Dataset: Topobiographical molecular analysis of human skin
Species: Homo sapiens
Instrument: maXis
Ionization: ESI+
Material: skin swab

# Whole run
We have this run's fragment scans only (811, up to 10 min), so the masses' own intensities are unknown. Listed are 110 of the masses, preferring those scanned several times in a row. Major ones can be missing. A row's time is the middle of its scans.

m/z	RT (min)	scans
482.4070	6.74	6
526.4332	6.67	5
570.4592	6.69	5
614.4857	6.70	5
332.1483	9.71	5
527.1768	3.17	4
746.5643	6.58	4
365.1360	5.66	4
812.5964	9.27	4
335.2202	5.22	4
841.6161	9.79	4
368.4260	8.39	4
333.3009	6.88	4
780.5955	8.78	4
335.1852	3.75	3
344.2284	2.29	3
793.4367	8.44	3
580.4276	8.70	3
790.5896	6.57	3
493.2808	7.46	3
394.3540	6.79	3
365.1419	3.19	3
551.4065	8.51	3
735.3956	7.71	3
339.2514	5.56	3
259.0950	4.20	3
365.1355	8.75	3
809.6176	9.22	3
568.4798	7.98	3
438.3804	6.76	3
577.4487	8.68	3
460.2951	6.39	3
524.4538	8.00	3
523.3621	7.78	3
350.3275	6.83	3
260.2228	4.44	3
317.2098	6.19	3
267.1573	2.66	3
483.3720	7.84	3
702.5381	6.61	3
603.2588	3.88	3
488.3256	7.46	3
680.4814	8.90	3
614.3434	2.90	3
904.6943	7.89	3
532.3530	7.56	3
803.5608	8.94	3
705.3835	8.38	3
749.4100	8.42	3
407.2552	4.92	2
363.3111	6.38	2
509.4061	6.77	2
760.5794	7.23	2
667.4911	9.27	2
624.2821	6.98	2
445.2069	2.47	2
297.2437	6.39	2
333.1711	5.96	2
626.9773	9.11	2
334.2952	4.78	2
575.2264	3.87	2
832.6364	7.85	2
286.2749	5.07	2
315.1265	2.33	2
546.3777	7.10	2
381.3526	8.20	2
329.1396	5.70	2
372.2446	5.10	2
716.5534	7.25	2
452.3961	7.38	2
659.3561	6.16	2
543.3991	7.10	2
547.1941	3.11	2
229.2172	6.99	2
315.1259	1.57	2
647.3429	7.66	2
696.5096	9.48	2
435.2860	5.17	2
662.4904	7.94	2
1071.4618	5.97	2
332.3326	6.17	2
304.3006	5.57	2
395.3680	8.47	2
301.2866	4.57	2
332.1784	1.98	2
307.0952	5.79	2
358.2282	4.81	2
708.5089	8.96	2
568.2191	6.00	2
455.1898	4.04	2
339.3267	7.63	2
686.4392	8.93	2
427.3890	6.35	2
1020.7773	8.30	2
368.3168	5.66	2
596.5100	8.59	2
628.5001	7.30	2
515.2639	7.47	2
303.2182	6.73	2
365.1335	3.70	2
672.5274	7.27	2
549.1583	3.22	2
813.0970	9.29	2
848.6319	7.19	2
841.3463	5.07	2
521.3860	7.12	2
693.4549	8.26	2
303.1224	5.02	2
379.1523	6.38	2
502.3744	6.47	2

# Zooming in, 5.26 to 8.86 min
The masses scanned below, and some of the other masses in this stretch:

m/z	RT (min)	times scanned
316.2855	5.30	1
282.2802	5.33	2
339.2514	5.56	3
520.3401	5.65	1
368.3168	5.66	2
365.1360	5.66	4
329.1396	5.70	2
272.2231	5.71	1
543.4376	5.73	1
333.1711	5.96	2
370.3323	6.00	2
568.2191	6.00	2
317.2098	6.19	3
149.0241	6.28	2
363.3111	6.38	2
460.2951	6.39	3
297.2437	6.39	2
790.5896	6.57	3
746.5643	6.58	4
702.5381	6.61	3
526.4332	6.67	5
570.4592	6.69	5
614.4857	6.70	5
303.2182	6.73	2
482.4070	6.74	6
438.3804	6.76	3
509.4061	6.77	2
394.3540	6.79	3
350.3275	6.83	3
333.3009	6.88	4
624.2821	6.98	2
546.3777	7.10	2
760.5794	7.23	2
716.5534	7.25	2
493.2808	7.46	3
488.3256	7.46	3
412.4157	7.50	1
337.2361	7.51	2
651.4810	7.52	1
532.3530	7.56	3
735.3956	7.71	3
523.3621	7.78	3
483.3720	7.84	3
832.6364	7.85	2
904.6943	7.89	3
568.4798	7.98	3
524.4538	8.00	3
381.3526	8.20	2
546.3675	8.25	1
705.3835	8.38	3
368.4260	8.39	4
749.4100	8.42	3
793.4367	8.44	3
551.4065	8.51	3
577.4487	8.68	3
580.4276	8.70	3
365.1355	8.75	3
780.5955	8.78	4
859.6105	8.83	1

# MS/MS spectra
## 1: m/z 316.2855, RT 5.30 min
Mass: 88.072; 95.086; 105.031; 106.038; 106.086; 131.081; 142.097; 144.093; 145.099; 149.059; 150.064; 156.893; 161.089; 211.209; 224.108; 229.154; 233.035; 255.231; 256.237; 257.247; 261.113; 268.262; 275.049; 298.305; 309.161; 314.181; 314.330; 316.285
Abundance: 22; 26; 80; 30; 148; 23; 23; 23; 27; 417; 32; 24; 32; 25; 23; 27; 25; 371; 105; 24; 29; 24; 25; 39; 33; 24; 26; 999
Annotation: Ion formula probably C18H38NO3+. (p = 0.78).
Fragment ions: 95.086: C7H11+ | 106.086: C4H12NO2+ | 145.099: C11H13+ | 255.231: C16H31O2+ (loss of C2H7NO) | 257.247: C16H33O2+ (loss of C2H5NO) | 268.262: C17H34NO+ (loss of CH4O2) | 316.285: C18H38NO3+ (precursor)

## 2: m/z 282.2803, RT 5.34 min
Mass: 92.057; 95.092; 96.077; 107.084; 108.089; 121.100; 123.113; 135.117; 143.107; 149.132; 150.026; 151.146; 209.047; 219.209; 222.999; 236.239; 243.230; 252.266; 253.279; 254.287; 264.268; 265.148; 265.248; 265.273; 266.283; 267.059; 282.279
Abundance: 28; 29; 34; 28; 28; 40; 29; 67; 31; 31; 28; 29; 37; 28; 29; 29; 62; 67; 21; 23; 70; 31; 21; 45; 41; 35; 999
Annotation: Ion C18H36NO+, likely [M+H]+ of C18H35NO; structure open.

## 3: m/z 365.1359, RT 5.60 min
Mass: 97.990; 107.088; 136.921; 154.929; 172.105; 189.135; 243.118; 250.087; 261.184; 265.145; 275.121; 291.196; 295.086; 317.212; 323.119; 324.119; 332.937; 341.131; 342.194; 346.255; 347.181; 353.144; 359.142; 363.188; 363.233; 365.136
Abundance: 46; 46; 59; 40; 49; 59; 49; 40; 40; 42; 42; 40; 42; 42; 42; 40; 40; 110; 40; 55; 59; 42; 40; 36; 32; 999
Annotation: Ion formula probably C20H22NaO5+. This ion alone may not settle the call.

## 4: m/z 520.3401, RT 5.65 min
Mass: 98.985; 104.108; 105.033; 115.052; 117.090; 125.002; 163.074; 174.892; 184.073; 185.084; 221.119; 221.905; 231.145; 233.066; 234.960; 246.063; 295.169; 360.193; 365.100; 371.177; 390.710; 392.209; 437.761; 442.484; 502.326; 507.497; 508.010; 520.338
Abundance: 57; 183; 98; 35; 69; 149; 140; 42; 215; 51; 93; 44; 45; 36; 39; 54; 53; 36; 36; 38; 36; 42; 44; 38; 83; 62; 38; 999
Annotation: Ion formula probably C26H51NO7P+. (p = 0.76).
Fragment ions: 98.985: H4O4P+ | 104.108: C5H14NO+ | 105.033: C7H5O+ | 115.052: C9H7+ | 117.090: C6H13O2+ | 163.074: C10H11O2+ | 295.169: C13H28O5P+ | 360.193: C17H31NO5P+ (loss of C9H20O2) | 502.326: C26H49NO6P+ (loss of H2O) | 520.338: C26H51NO7P+ (precursor)

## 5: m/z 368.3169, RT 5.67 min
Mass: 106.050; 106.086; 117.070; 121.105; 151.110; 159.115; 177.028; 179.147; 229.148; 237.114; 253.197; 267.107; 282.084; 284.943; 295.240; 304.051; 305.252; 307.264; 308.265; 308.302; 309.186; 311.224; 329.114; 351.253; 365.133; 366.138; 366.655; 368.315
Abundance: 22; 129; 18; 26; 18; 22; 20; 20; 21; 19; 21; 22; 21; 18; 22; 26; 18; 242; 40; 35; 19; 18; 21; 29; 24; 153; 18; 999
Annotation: Ion formula probably C22H42NO3+. (p = 0.54).
Fragment ions: 106.050: C3H8NO3+ | 106.086: C4H12NO2+ | 117.070: C9H9+ | 151.110: C10H15O+ | 159.115: C12H15+ | 307.264: C20H35O2+ (loss of C2H7NO) | 368.315: C22H42NO3+ (precursor)

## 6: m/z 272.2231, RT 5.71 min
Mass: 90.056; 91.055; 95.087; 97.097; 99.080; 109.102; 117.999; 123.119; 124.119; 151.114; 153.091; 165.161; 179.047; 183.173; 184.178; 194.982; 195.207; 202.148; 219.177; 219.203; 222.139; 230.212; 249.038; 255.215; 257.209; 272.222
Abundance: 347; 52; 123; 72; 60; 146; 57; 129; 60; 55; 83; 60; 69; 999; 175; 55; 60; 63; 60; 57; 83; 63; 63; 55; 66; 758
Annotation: Ion C15H30NO3+, likely [M+H]+ of C15H29NO3; structure open. (p = 0.92). Class: Carboxylic acids and derivatives.
Fragment ions: 90.056: C3H8NO2+ (loss of C12H22O) | 91.055: C7H7+ | 95.087: C7H11+ (loss of C8H19NO3) | 99.080: C6H11O+ (loss of C9H19NO2) | 109.102: C8H13+ (loss of C7H17NO3) | 165.161: C12H21+ (loss of C3H9NO3) | 183.173: C12H23O+ (loss of C3H7NO2) | 195.207: C14H27+ (loss of CH3NO3) | 230.212: C13H28NO2+ (loss of C2H2O) | 272.222: C15H30NO3+ (precursor)

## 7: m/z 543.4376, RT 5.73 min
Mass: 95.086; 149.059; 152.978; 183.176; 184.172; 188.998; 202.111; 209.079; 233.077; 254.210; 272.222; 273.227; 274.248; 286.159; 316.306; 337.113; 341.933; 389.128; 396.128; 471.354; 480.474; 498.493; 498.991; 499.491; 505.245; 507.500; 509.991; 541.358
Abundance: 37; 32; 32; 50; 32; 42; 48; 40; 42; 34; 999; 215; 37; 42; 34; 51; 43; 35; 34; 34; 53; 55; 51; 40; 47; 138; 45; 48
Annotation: Elutes with scan 6, and together they fit one molecule, C15H29NO3, as [M+H]+ there and [2M+H]+ here. So this ion is probably C30H59N2O6+.
Fragment ions: 209.079: C11H13O4+ | 272.222: C15H30NO3+

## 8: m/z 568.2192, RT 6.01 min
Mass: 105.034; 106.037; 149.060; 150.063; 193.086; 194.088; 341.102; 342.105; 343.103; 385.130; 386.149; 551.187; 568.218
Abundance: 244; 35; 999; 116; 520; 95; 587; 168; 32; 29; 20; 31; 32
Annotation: Ion C30H34NO10+, likely [M+NH4]+ of C30H30O10; structure open. (p = 0.96). Class: Benzene and substituted derivatives.
Chance of each structure for C30H30O10 [M+NH4]+: O=C(OCCOCCOC(=O)c1ccccc1C(=O)OCCOCCOC(=O)c1ccccc1)c1ccccc1 (in silico) 15% | O=C(OCCOCCOC(=O)c1ccc(C(=O)OCCOCCOC(=O)c2ccccc2)cc1)c1ccccc1 (in silico) 6% | other 79%
Fragment ions: 105.034: C7H5O+ | 149.060: C9H9O2+ | 193.086: C11H13O3+ | 341.102: C19H17O6+ | 568.218: C30H34NO10+ (precursor)

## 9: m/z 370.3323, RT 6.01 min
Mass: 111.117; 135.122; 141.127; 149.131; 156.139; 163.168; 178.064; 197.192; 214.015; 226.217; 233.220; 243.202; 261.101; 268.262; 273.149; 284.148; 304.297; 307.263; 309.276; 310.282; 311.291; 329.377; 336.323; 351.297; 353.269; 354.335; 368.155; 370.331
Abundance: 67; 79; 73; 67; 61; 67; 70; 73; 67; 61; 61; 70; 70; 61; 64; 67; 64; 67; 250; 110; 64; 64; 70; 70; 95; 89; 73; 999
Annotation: Ion formula probably C22H44NO3+. A better scan would help confirm this.

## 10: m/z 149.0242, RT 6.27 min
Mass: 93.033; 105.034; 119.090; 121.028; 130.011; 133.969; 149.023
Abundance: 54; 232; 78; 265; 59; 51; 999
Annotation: The ion is C8H5O3+. (p = 1.00).
Fragment ions: 93.033: C6H5O+ (loss of C2O2) | 105.034: C7H5O+ (loss of CO2) | 121.028: C7H5O2+ (loss of CO) | 149.023: C8H5O3+ (precursor)

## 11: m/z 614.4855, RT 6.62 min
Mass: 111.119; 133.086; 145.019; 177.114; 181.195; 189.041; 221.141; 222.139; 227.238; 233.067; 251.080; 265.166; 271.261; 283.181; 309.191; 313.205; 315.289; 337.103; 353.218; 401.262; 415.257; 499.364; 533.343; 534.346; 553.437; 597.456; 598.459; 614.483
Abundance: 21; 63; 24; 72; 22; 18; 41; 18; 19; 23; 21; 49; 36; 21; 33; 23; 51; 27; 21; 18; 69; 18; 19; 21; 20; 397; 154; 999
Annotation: Ion C31H68NO10+, likely [M+NH4]+ of C31H64O10; structure open. (p = 0.92). Class: Organooxygen compounds.
Fragment ions: 133.086: C6H13O3+ | 181.195: C13H25+ | 227.238: C15H31O+ | 271.261: C17H35O2+ | 309.191: C14H29O7+ | 315.289: C19H39O3+ | 597.456: C31H65O10+ (loss of NH3) | 614.483: C31H68NO10+ (precursor)

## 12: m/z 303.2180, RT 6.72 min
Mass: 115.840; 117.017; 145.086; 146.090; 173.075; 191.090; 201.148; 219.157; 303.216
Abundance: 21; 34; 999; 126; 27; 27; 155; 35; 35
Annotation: Ion C16H31O5+, likely [M+H]+ of C16H30O5; structure open. (p = 0.95).
Chance of each structure for C16H30O5 [M+H]+: dibutyl 2-butoxybutanedioate, CCCCOC(=O)CC(OCCCC)C(=O)OCCCC 31% | bis(2-methylpropyl) 2-(2-methylpropoxy)butanedioate, CC(C)COC(=O)CC(OCC(C)C)C(=O)OCC(C)C 8% | other 61%
Fragment ions: 145.086: C7H13O3+ (loss of C9H18O2) | 201.148: C11H21O3+ (loss of C5H10O2) | 303.216: C16H31O5+ (precursor)

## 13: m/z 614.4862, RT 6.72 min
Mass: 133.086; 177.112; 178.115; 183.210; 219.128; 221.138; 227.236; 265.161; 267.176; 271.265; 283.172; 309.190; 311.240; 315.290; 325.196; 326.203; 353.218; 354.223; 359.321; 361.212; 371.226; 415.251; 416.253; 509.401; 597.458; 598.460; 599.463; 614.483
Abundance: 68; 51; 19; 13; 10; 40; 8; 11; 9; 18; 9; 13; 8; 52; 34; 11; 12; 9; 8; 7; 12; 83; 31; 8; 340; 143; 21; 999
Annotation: Ion C31H68NO10+, likely [M+NH4]+ of C31H64O10; structure open. (p = 0.96). Class: Organooxygen compounds.
Fragment ions: 133.086: C6H13O3+ | 177.112: C8H17O4+ | 221.138: C10H21O5+ | 271.265: C17H35O2+ | 315.290: C19H39O3+ | 415.251: C18H39O10+ (loss of C13H29N) | 597.458: C31H65O10+ (loss of NH3) | 614.483: C31H68NO10+ (precursor)

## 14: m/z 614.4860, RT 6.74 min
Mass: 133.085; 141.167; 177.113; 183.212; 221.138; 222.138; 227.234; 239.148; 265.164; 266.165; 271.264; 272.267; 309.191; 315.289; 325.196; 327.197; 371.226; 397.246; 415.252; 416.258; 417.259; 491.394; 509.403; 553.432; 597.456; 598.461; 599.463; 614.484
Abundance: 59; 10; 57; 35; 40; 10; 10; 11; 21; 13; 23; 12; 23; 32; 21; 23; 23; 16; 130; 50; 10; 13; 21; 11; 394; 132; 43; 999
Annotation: Ion C31H68NO10+, likely [M+NH4]+ of C31H64O10; structure open. (p = 0.96). Class: Organooxygen compounds.
Fragment ions: 133.085: C6H13O3+ | 177.113: C8H17O4+ | 183.212: C13H27+ | 221.138: C10H21O5+ | 265.164: C12H25O6+ | 271.264: C17H35O2+ | 309.191: C14H29O7+ | 315.289: C19H39O3+ | 371.226: C16H35O9+ | 415.252: C18H39O10+ (loss of C13H29N) | 509.403: C27H57O8+ (loss of C4H11NO2) | 597.456: C31H65O10+ (loss of NH3) | 614.484: C31H68NO10+ (precursor)

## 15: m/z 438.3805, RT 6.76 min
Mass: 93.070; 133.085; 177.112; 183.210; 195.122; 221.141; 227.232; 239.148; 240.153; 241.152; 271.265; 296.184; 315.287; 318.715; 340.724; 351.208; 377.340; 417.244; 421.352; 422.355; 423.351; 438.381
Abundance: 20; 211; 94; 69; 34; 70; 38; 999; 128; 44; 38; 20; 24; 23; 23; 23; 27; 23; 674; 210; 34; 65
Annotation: Ion C23H52NO6+, likely [M+NH4]+ of C23H48O6; structure open. (p = 0.92). Class: Organooxygen compounds.
Chance of each structure for C23H48O6 [M+NH4]+: 2-[2-[2-[2-(2-tridecoxyethoxy)ethoxy]ethoxy]ethoxy]ethanol, CCCCCCCCCCCCCOCCOCCOCCOCCOCCO 37% | CCCCCCCCCCC(C)COCCOCCOCCOCCOCCO (in silico) 3% | other 60%
Fragment ions: 183.210: C13H27+ | 239.148: C10H23O6+ (loss of C13H29N) | 421.352: C23H49O6+ (loss of NH3) | 438.381: C23H52NO6+ (precursor)

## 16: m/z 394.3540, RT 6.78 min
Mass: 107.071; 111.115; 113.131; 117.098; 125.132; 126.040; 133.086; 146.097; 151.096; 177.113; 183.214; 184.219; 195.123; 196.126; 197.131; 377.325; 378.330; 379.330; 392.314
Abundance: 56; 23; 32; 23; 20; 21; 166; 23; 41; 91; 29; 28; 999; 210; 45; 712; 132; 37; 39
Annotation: Ion C21H48NO5+, likely [M+NH4]+ of C21H44O5; structure open. (p = 0.90). Class: Organooxygen compounds.
Chance of each structure for C21H44O5 [M+NH4]+: 2-[2-[2-(2-tridecoxyethoxy)ethoxy]ethoxy]ethanol, CCCCCCCCCCCCCOCCOCCOCCOCCO 25% | 2-[2-[2-[2-(11-methyldodecoxy)ethoxy]ethoxy]ethoxy]ethanol, CC(C)CCCCCCCCCCOCCOCCOCCOCCO 3% | other 72%
Fragment ions: 107.071: C4H11O3+ | 151.096: C6H15O4+ | 195.123: C8H19O5+ (loss of C13H29N) | 377.325: C21H45O5+ (loss of NH3)

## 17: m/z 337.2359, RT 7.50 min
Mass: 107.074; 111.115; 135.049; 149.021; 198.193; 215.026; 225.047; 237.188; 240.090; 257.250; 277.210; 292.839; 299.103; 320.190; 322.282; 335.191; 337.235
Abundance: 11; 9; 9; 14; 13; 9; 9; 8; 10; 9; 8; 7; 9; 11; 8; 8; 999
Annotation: The ion is C18H34NaO4+. This ion alone may not settle the call.

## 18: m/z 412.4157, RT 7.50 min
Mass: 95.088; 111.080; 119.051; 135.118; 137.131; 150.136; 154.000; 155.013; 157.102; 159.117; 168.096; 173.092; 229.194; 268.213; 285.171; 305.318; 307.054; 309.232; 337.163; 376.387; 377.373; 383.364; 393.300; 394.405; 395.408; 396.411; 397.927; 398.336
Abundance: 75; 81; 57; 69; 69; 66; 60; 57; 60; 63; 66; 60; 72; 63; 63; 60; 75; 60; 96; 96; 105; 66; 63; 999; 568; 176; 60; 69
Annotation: Ion formula probably C26H54NO2+. (p = 0.81).
Fragment ions: 111.080: C7H11O+ | 135.118: C10H15+ | 137.131: C10H17+ | 376.387: C26H50N+ (loss of 2 H2O) | 377.373: C26H49O+ (loss of H2O + NH3) | 394.405: C26H52NO+ (loss of H2O)

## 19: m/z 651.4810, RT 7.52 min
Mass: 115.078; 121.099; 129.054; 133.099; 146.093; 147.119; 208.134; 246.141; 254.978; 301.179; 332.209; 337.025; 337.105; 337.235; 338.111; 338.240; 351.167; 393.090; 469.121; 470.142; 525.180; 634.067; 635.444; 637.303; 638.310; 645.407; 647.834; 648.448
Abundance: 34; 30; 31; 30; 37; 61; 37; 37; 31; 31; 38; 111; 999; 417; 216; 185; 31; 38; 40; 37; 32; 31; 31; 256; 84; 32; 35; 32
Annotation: Ion formula probably C36H68NaO8+. A better scan would help confirm this.

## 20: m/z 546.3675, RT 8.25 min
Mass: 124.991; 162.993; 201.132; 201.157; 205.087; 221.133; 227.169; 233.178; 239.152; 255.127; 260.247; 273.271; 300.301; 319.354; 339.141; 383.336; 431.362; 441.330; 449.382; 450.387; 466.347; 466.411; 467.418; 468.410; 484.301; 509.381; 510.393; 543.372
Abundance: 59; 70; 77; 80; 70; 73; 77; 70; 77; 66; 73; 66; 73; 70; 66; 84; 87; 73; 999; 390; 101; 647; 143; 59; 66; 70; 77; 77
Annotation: Ion C25H56NO9S+, likely [M+NH4]+ of C25H52O9S; structure open.

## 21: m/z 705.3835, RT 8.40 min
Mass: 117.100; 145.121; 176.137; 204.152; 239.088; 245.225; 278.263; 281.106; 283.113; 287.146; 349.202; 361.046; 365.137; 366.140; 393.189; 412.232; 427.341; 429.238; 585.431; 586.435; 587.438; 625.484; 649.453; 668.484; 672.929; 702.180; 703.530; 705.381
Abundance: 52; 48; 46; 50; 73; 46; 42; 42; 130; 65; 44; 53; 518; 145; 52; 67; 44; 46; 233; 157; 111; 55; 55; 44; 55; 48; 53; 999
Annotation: Ion formula probably C36H58NaO12+.

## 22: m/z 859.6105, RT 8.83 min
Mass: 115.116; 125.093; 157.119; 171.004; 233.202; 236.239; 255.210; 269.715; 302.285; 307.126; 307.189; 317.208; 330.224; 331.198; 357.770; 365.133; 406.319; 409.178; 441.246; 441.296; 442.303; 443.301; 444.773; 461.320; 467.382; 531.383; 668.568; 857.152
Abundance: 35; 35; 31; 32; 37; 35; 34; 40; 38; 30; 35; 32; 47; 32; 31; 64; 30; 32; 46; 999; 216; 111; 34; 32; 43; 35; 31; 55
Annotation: Ion formula probably C52H84NaO8+. This ion alone may not settle the call. (p = 0.68)

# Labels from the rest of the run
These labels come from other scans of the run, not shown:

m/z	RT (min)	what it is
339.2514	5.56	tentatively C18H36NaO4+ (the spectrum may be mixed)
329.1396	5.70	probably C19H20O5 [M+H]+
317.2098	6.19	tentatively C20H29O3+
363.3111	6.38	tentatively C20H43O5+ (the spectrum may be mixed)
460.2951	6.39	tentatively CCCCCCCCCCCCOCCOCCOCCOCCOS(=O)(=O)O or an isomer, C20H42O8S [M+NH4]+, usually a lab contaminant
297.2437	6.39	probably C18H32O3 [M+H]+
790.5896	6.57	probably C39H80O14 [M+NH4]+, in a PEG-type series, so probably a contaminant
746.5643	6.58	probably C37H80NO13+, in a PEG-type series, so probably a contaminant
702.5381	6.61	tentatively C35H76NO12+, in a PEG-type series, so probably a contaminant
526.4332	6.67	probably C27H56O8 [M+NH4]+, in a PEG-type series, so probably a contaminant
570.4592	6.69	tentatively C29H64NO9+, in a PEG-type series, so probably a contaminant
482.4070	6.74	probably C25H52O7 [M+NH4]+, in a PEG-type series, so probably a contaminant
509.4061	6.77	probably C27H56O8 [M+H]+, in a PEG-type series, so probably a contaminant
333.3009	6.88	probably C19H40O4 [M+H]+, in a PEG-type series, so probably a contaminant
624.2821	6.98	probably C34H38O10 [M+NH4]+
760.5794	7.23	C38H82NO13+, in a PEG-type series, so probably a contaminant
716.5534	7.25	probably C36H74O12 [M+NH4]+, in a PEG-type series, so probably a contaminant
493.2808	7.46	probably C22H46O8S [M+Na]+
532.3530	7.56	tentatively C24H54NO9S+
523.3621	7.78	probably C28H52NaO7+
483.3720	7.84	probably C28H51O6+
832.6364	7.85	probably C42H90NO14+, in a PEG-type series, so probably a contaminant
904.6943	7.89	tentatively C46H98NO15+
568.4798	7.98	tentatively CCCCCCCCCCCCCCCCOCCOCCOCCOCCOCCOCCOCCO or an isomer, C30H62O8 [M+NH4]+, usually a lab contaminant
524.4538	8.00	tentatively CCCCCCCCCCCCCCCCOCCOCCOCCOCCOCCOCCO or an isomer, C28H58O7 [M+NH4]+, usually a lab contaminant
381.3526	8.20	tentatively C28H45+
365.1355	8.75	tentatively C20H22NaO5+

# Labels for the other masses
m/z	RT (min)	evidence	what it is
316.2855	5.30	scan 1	tentatively C18H38NO3+
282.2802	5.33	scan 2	probably C18H35NO [M+H]+
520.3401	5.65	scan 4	tentatively C26H51NO7P+
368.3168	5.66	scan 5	tentatively C22H42NO3+
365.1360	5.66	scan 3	tentatively C20H22NaO5+
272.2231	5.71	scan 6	probably C15H29NO3 [M+H]+
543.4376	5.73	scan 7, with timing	probably [2M+H]+ of the molecule that gives 272.2231 (C15H29NO3)
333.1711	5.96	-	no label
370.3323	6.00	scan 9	tentatively C22H44NO3+
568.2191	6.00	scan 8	probably C30H30O10 [M+NH4]+
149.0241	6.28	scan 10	C8H5O3+
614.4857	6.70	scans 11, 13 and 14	probably C31H64O10 [M+NH4]+, in a PEG-type series, so probably a contaminant
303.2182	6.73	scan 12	probably C16H30O5 [M+H]+
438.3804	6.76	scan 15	probably C23H48O6 [M+NH4]+, in a PEG-type series, so probably a contaminant
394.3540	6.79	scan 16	probably C21H44O5 [M+NH4]+, in a PEG-type series, so probably a contaminant
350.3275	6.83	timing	probably [M+NH4]+ of the molecule that gives 333.3009 (C19H40O4), in a PEG-type series, so probably a contaminant
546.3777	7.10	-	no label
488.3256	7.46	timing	probably [M+NH4]+ of the molecule that gives 493.2808 (C22H46O8S)
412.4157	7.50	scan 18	tentatively C26H54NO2+
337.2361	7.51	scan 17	probably C18H34NaO4+
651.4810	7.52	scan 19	tentatively C36H68NaO8+
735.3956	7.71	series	probably an ethoxylated polymer, in a series with steps of C2H4O
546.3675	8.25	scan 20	probably C25H52O9S [M+NH4]+
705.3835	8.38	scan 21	tentatively C36H58NaO12+, in a PEG-type series, so probably a contaminant
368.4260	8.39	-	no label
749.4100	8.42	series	probably an ethoxylated polymer, in a series with steps of C2H4O
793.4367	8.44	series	probably an ethoxylated polymer, in a series with steps of C2H4O
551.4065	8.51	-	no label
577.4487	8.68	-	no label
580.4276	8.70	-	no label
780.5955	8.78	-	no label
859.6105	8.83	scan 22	tentatively C52H84NaO8+

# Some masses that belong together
- At 5.71 min, 2 masses probably come from one molecule, C15H29NO3: 272.2231 [M+H]+ and 543.4376 [2M+H]+.
- At 6.88 min, 2 masses probably come from one molecule, C19H40O4, in a PEG-type series, so probably a contaminant: 333.3009 [M+H]+ and 350.3275 [M+NH4]+.
- At 7.46 min, 2 masses probably come from one molecule, C22H46O8S: 493.2808 [M+Na]+ and 488.3256 [M+NH4]+.